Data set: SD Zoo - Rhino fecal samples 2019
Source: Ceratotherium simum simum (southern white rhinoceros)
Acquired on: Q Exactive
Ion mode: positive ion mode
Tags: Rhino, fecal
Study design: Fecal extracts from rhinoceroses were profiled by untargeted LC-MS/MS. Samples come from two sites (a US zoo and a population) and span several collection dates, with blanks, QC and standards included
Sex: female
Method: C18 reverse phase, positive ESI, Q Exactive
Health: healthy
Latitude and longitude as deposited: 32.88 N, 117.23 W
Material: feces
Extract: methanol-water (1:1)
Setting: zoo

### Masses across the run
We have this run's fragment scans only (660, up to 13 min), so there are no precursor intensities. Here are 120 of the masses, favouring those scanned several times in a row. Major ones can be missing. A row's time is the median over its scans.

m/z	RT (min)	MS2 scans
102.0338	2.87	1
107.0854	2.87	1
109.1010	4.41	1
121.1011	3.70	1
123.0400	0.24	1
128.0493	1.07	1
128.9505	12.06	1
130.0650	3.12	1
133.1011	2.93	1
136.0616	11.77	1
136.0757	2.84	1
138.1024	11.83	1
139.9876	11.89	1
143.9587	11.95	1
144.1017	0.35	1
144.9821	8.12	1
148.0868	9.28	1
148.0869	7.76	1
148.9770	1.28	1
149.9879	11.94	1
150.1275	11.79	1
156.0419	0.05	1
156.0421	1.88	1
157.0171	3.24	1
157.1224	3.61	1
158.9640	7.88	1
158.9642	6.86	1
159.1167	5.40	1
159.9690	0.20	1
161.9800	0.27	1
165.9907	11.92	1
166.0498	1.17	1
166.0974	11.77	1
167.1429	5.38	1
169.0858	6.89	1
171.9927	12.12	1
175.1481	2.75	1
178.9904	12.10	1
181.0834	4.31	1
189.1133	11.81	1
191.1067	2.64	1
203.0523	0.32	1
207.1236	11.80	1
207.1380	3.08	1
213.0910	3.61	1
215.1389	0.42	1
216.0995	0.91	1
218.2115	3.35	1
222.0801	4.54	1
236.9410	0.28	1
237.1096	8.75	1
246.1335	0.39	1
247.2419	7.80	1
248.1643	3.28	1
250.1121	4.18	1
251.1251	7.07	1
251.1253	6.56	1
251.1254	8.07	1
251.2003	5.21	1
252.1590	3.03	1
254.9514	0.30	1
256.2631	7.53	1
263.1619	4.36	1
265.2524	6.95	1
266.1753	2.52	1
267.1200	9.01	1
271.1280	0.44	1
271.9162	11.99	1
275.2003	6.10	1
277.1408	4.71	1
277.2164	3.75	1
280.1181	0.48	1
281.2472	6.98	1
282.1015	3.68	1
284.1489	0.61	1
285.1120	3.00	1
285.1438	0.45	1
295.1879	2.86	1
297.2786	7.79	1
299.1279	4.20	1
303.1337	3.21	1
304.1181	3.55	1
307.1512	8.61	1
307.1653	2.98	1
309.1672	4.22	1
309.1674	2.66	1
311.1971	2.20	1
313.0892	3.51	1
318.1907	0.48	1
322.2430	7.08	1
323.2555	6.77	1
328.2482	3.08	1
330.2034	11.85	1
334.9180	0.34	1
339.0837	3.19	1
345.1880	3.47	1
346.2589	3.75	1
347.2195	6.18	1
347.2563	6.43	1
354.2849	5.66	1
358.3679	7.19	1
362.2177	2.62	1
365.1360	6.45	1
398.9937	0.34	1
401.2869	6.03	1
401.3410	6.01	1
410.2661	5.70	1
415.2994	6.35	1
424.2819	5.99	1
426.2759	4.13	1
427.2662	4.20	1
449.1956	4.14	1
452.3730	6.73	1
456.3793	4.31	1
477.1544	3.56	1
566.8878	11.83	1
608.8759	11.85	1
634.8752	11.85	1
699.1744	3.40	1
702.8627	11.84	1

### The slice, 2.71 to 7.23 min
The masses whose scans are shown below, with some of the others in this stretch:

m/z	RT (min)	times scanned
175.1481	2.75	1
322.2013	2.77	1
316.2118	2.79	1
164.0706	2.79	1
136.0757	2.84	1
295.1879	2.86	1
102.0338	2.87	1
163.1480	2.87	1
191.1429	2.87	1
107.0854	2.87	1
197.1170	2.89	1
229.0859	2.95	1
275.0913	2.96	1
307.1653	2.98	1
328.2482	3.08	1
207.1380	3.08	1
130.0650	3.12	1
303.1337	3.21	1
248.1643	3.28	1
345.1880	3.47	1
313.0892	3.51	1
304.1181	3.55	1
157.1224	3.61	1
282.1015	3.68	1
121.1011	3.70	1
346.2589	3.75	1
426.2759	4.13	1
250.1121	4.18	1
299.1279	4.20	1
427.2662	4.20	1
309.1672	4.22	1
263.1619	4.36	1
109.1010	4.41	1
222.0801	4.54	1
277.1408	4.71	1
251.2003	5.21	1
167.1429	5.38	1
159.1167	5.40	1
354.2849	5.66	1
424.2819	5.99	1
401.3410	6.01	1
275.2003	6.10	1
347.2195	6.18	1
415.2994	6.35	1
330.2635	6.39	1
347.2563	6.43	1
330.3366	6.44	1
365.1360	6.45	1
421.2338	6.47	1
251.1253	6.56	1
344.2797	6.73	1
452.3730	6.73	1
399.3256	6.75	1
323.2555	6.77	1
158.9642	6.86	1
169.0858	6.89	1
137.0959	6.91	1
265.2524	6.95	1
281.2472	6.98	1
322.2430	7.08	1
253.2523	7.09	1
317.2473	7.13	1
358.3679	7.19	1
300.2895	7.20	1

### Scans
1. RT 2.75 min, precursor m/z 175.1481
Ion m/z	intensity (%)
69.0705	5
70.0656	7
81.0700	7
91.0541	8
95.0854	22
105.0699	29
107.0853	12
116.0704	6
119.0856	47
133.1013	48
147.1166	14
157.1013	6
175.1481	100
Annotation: The ion is best explained as C13H19+.
Peak formulas, by exact mass: 69.0705 C5H9+; 81.0700 C6H9+ (loss of C7H10); 91.0541 C7H7+ (loss of C6H12); 95.0854 C7H11+ (loss of C6H8); 105.0699 C8H9+ (loss of C5H10); 107.0853 C8H11+ (loss of C5H8); 119.0856 C9H11+ (loss of C4H8); 133.1013 C10H13+ (loss of C3H6); 147.1166 C11H15+ (loss of C2H4); 175.1481 precursor

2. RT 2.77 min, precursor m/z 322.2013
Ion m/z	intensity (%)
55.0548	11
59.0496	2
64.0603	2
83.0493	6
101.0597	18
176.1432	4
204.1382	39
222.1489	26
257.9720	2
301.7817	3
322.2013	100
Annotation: The ion is C18H28NO4+.
Peak formulas, by exact mass: 55.0548 C4H7+; 59.0496 C3H7O+; 83.0493 C5H7O+; 101.0597 C5H9O2+; 176.1432 C12H18N+; 204.1382 C13H18NO+; 222.1489 C13H20NO2+; 322.2013 precursor

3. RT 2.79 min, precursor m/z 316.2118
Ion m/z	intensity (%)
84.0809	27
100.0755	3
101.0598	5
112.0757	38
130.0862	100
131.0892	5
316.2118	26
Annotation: Ion C16H30NO5+, likely [M+H]+ of C16H29NO5; structure open.
Peak formulas, by exact mass: 84.0809 C5H10N+; 101.0598 C5H9O2+; 112.0757 C6H10NO+; 130.0862 C6H12NO2+; 316.2118 precursor

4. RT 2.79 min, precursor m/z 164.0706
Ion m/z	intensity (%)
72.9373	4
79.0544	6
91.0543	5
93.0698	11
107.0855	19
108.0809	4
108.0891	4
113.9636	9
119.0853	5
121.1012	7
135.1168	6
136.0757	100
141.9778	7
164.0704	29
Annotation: The ion is C9H10NO2+.
Peak formulas, by exact mass: 79.0544 C6H7+ (loss of C3H3NO2); 91.0543 C7H7+ (loss of C2H3NO2); 93.0698 C7H9+ (loss of C2HNO2); 136.0757 C8H10NO+ (loss of CO); 164.0704 precursor
Chance of each structure for C9H11NO3 [M+H-H2O]+: 0.15 Tyrosine, NC(Cc1ccc(O)cc1)C(=O)O; 0.05 2-(2-imino-6-oxocyclohexylidene)propanoic acid, CC(C(=O)O)=C1C(=N)CCCC1=O; 0.04 CC(=O)c1c(CO)cnc(C)c1O; 0.03 3-Hydroxyphenylalanine, NC(Cc1cccc(O)c1)C(=O)O; 0.73 none of these

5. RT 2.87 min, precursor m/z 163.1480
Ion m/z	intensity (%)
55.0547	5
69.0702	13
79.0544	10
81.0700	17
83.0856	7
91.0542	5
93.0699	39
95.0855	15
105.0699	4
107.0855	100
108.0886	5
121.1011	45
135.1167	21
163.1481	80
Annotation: The ion is C12H19+.
Peak formulas, by exact mass: 55.0547 C4H7+; 69.0702 C5H9+ (loss of C7H10); 79.0544 C6H7+ (loss of C6H12); 81.0700 C6H9+ (loss of C6H10); 83.0856 C6H11+ (loss of C6H8); 91.0542 C7H7+ (loss of C5H12); 93.0699 C7H9+ (loss of C5H10); 95.0855 C7H11+ (loss of C5H8); 107.0855 C8H11+ (loss of C4H8); 121.1011 C9H13+ (loss of C3H6); 135.1167 C10H15+ (loss of C2H4); 163.1481 precursor

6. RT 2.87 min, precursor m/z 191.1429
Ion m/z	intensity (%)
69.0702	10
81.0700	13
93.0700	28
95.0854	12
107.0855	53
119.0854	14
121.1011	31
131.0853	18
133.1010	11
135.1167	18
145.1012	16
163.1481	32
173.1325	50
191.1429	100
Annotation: The ion is C13H19O+.
Peak formulas, by exact mass: 69.0702 C5H9+; 81.0700 C6H9+; 93.0700 C7H9+ (loss of C6H10O); 95.0854 C7H11+ (loss of C6H8O); 107.0855 C8H11+ (loss of C5H8O); 119.0854 C9H11+ (loss of C4H8O); 121.1011 C9H13+ (loss of C4H6O); 131.0853 C10H11+ (loss of C3H8O); 133.1010 C10H13+ (loss of C3H6O); 135.1167 C10H15+ (loss of C3H4O); 145.1012 C11H13+ (loss of C2H6O); 163.1481 C12H19+ (loss of CO); 173.1325 C13H17+ (loss of H2O); 191.1429 precursor

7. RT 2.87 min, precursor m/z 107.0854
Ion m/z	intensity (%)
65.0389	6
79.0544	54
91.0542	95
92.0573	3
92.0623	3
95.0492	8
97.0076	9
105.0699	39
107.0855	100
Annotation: The ion is C8H11+. Possibly formed in the source.
Peak formulas, by exact mass: 65.0389 C5H5+ (loss of C3H6); 79.0544 C6H7+ (loss of C2H4); 91.0542 C7H7+ (loss of CH4); 107.0855 precursor

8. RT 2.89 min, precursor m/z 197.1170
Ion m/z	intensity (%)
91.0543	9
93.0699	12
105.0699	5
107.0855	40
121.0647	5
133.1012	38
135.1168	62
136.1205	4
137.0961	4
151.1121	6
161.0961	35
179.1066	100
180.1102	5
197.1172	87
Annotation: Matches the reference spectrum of Loliolide. Formula C11H16O3, ion [M+H]+, structure CC1(C)CC(O)CC2(C)OC(=O)C=C12. Class: Organoheterocyclic compounds / Benzofurans.
Peak formulas, by exact mass: 91.0543 C7H7+; 93.0699 C7H9+; 105.0699 C8H9+ (loss of C3H8O3); 107.0855 C8H11+ (loss of C3H6O3); 121.0647 C8H9O+ (loss of C3H8O2); 133.1012 C10H13+ (loss of CH2O2 + H2O); 135.1168 C10H15+ (loss of CH2O3); 137.0961 C9H13O+ (loss of C2H4O2); 151.1121 C10H15O+ (loss of CH2O2); 161.0961 C11H13O+ (loss of 2 H2O); 179.1066 C11H15O2+ (loss of H2O); 197.1172 precursor

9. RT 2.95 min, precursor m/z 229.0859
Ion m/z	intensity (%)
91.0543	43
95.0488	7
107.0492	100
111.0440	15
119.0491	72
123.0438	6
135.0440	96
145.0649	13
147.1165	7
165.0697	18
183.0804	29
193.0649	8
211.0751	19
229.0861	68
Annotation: The ion is C14H13O3+. Likely class: Stilbenes.
Peak formulas, by exact mass: 91.0543 C7H7+; 95.0488 C6H7O+; 107.0492 C7H7O+; 111.0440 C6H7O2+; 119.0491 C8H7O+; 123.0438 C7H7O2+; 135.0440 C8H7O2+ (loss of C6H6O); 145.0649 C10H9O+ (loss of C4H4O2); 165.0697 C13H9+ (loss of CH2O2 + H2O); 183.0804 C13H11O+ (loss of CH2O2); 193.0649 C14H9O+ (loss of 2 H2O); 211.0751 C14H11O2+ (loss of H2O); 229.0861 precursor

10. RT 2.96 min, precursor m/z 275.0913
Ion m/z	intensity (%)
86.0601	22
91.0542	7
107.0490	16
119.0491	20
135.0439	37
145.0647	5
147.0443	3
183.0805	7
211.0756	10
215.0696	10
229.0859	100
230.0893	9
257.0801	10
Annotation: Ion C15H15O5+, likely [M+H]+ of C15H14O5; structure open. Likely class: Stilbenes.
Peak formulas, by exact mass: 91.0542 C7H7+; 107.0490 C7H7O+; 119.0491 C8H7O+; 135.0439 C8H7O2+; 145.0647 C10H9O+; 183.0805 C13H11O+ (loss of C2H4O4); 211.0756 C14H11O2+ (loss of CH2O2 + H2O); 215.0696 C13H11O3+ (loss of C2H4O2); 229.0859 C14H13O3+ (loss of CH2O2); 257.0801 C15H13O4+ (loss of H2O)

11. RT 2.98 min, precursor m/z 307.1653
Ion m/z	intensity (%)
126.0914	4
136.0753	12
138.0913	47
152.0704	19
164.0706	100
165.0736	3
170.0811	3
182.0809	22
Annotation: The ion is C16H23N2O4+.
Peak formulas, by exact mass: 126.0914 C7H12NO+; 136.0753 C8H10NO+; 138.0913 C8H12NO+; 152.0704 C8H10NO2+; 164.0706 C9H10NO2+; 182.0809 C9H12NO3+

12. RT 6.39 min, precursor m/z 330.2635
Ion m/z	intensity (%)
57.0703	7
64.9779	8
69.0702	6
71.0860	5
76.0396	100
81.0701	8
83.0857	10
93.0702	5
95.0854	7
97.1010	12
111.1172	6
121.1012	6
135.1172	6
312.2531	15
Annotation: Formula C18H35NO4, ion [M+H]+. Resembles 3-hydroxyhexadecanoyl glycine (CCCCCCCCCCCCCC(O)CC(=O)NCC(=O)O) but not peak for peak; possibly an isomer. Chain isomers are possible. (Carboxylic acids and derivatives).
Peak formulas, by exact mass: 57.0703 C4H9+; 69.0702 C5H9+; 71.0860 C5H11+; 76.0396 C2H6NO2+; 81.0701 C6H9+; 83.0857 C6H11+; 93.0702 C7H9+; 95.0854 C7H11+; 97.1010 C7H13+; 111.1172 C8H15+; 121.1012 C9H13+; 135.1172 C10H15+; 312.2531 C18H34NO3+ (loss of H2O)

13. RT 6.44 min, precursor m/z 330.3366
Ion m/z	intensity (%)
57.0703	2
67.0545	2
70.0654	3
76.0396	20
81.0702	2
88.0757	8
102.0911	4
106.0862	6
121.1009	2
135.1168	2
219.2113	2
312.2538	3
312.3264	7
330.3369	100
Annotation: The ion is C20H44NO2+.
Peak formulas, by exact mass: 57.0703 C4H9+; 67.0545 C5H7+; 81.0702 C6H9+; 121.1009 C9H13+; 135.1168 C10H15+; 312.3264 C20H42NO+ (loss of H2O); 330.3369 precursor

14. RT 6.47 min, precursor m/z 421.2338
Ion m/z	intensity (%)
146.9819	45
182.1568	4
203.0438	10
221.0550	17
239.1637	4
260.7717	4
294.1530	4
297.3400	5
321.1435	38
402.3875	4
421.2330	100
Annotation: Ion C18H39NaO7P+, likely [M+Na]+ of C18H39O7P; structure open. Likely class: Organic phosphoric acids and derivatives.
Peak formulas, by exact mass: 146.9819 C2H5NaO4P+; 203.0438 C6H13NaO4P+; 221.0550 C6H15NaO5P+; 321.1435 C12H27NaO6P+; 421.2330 precursor
Chance of each structure for C18H39O7P [M+Na]+: 0.17 Tri(butoxyethyl)phosphate, CCCCOCCOP(=O)(OCCOCCCC)OCCOCCCC; 0.83 none of these

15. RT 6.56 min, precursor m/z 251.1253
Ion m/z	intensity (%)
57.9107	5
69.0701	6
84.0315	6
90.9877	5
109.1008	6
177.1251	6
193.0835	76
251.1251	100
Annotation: The ion is C12H20NaO4+.
Peak formulas, by exact mass: 69.0701 C5H9+; 109.1008 C8H13+; 177.1251 C10H18NaO+ (loss of C2H2O3); 193.0835 C9H14NaO3+ (loss of C3H6O); 251.1251 precursor

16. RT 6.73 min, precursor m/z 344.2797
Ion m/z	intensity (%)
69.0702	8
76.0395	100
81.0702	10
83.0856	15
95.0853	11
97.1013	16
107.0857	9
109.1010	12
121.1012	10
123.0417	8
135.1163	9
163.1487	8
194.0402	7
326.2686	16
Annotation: The ion is C19H38NO4+. Likely class: Carboxylic acids and derivatives.
Peak formulas, by exact mass: 69.0702 C5H9+; 76.0395 C2H6NO2+; 81.0702 C6H9+; 83.0856 C6H11+; 95.0853 C7H11+; 97.1013 C7H13+; 107.0857 C8H11+; 109.1010 C8H13+; 121.1012 C9H13+; 135.1163 C10H15+; 163.1487 C12H19+; 326.2686 C19H36NO3+ (loss of H2O)

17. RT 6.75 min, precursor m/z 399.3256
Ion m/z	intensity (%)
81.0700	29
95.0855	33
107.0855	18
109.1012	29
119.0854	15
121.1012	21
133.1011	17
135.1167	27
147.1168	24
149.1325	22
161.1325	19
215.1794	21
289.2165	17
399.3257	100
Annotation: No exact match. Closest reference: ChenoDeoxyCholic acid, CC(CCC(=O)O)C1CCC2C3C(O)CC4CC(O)CCC4(C)C3CCC12C ([M+H-2H2O]+ 357.2788), shifted by +42.0470 (+C3H6). That gives C27H43O2+.
Peak formulas, by exact mass: 81.0700 C6H9+; 95.0855 C7H11+; 107.0855 C8H11+; 109.1012 C8H13+; 119.0854 C9H11+; 121.1012 C9H13+; 133.1011 C10H13+; 135.1167 C10H15+; 147.1168 C11H15+; 149.1325 C11H17+; 161.1325 C12H17+; 215.1794 C16H23+; 289.2165 C19H29O2+; 399.3257 precursor

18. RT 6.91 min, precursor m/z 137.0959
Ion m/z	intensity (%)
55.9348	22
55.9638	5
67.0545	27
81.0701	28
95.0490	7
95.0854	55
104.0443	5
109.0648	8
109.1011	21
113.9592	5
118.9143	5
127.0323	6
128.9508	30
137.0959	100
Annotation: The ion is C9H13O+.
Peak formulas, by exact mass: 67.0545 C5H7+ (loss of C4H6O); 81.0701 C6H9+ (loss of C3H4O); 95.0490 C6H7O+ (loss of C3H6); 95.0854 C7H11+ (loss of C2H2O); 109.0648 C7H9O+ (loss of C2H4); 109.1011 C8H13+ (loss of CO); 137.0959 precursor

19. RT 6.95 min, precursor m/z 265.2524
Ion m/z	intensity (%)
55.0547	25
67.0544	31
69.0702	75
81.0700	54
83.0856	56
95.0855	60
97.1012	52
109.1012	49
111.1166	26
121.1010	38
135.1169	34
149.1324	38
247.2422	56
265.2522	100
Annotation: [M+H-H2O]+ of FA 18:1, C18H34O2; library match, given at the level the spectrum supports. (fatty acid).
Peak formulas, by exact mass: 55.0547 C4H7+; 67.0544 C5H7+; 69.0702 C5H9+; 81.0700 C6H9+; 83.0856 C6H11+; 95.0855 C7H11+; 97.1012 C7H13+; 109.1012 C8H13+; 111.1166 C8H15+; 121.1010 C9H13+; 135.1169 C10H15+; 149.1324 C11H17+; 247.2422 C18H31+ (loss of H2O); 265.2522 precursor

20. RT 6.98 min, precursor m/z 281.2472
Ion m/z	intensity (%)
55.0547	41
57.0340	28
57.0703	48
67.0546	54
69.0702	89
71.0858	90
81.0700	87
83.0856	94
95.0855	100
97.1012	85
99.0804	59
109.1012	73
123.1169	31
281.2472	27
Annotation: The ion is C18H33O2+. Likely class: Fatty Acyls.
Peak formulas, by exact mass: 55.0547 C4H7+; 57.0340 C3H5O+; 57.0703 C4H9+; 67.0546 C5H7+; 69.0702 C5H9+; 71.0858 C5H11+; 81.0700 C6H9+; 83.0856 C6H11+; 95.0855 C7H11+; 97.1012 C7H13+; 99.0804 C6H11O+; 109.1012 C8H13+; 123.1169 C9H15+; 281.2472 precursor

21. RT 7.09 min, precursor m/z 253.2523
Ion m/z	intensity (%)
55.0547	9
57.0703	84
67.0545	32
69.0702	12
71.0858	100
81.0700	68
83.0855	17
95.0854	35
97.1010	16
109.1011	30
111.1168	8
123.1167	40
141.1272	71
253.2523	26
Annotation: The ion is C17H33O+. Likely class: Fatty Acyls.
Peak formulas, by exact mass: 55.0547 C4H7+; 57.0703 C4H9+; 67.0545 C5H7+; 69.0702 C5H9+; 71.0858 C5H11+; 81.0700 C6H9+; 83.0855 C6H11+; 95.0854 C7H11+; 97.1010 C7H13+; 109.1011 C8H13+; 111.1168 C8H15+; 123.1167 C9H15+; 141.1272 C9H17O+; 253.2523 precursor

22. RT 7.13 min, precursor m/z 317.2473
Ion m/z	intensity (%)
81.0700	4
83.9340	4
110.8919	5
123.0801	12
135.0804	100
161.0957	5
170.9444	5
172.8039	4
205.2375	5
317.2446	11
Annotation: The ion is C21H33O2+.
Peak formulas, by exact mass: 81.0700 C6H9+; 123.0801 C8H11O+; 135.0804 C9H11O+; 161.0957 C11H13O+; 317.2446 precursor
Chance of each structure for C21H32O2 [M+H]+: 0.17 CC1=CCC(C)(O)C2(C)CCC3C(=C(C)C)C(=O)CC3(C)CC12; 0.12 CCC12CCC3C4=C(CCC3C1CCC2OC)CC(OC)=CC4; 0.05 C=CC1(C)CCC(C2=CCC(C(C)(C)O)OC2=C)CC1C(=C)C; 0.05 [5-ethyl-2,4-bis(2-methylbutan-2-yl)phenyl] prop-2-enoate, C=CC(=O)Oc1cc(CC)c(C(C)(C)CC)cc1C(C)(C)CC; 0.61 none of these

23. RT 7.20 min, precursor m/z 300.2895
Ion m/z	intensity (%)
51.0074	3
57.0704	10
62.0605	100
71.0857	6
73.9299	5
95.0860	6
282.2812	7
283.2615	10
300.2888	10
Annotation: Neutral formula C18H37NO2 ([M+H]+); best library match Palmitoylethanolamide, SMILES CCCCCCCCCCCCCCCC(=O)NCCO. Chain isomers are possible. Belongs to Carboximidic acids and derivatives.
Peak formulas, by exact mass: 57.0704 C4H9+; 62.0605 C2H8NO+; 71.0857 C5H11+; 95.0860 C7H11+; 300.2888 precursor

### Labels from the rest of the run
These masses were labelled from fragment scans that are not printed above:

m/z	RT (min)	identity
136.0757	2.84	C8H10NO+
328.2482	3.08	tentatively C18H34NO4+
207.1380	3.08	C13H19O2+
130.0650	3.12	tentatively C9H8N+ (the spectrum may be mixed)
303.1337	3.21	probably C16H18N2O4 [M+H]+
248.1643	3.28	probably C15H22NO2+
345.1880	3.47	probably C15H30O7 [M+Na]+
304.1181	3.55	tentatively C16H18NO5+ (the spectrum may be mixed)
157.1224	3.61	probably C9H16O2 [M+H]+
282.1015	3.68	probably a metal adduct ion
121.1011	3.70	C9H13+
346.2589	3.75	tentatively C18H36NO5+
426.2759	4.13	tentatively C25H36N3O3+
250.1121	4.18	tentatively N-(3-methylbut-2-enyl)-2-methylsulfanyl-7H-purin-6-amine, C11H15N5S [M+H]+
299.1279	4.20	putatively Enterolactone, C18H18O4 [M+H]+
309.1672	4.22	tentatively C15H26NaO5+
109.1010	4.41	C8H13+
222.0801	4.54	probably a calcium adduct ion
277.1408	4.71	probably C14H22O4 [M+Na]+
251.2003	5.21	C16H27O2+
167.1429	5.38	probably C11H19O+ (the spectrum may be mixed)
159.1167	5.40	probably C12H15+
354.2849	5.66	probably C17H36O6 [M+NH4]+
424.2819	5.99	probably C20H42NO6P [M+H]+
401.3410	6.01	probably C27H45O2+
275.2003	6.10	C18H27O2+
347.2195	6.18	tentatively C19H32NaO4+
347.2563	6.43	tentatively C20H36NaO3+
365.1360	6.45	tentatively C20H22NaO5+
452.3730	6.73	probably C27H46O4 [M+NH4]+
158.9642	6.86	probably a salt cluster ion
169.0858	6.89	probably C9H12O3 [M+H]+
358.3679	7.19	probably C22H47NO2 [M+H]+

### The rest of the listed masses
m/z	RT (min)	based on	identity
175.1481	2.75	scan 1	C13H19+
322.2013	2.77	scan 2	C18H28NO4+
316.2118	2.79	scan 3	probably C16H29NO5 [M+H]+
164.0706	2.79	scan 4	C9H10NO2+
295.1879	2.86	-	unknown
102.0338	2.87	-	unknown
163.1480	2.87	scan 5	C12H19+
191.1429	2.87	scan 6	C13H19O+
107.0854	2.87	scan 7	C8H11+
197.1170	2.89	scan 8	putatively Loliolide, C11H16O3 [M+H]+
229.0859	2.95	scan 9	C14H13O3+
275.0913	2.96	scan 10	probably C15H14O5 [M+H]+
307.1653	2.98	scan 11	C16H23N2O4+
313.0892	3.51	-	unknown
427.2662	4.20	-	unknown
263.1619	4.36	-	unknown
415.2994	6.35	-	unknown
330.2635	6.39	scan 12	tentatively 3-hydroxyhexadecanoyl glycine or an isomer, C18H35NO4 [M+H]+
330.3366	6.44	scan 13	C20H44NO2+
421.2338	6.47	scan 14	probably C18H39O7P [M+Na]+
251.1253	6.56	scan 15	C12H20NaO4+
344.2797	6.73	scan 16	C19H38NO4+
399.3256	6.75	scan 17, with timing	probably [M+H-2H2O]+ of the molecule that gives 452.3730 (C27H46O4)
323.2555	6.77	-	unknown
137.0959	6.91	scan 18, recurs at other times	C9H13O+ (perhaps background, or a peak's tail)
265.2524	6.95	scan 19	putatively FA 18:1, C18H34O2 [M+H-H2O]+
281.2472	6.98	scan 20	C18H33O2+
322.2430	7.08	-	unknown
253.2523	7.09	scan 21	C17H33O+
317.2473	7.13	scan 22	C21H33O2+
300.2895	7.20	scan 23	putatively Palmitoylethanolamide or an isomer, C18H37NO2 [M+H]+

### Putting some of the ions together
- At 6.73 min, 2 masses probably come from one molecule, C27H46O4: 452.3730 [M+NH4]+ and 399.3256 [M+H-2H2O]+.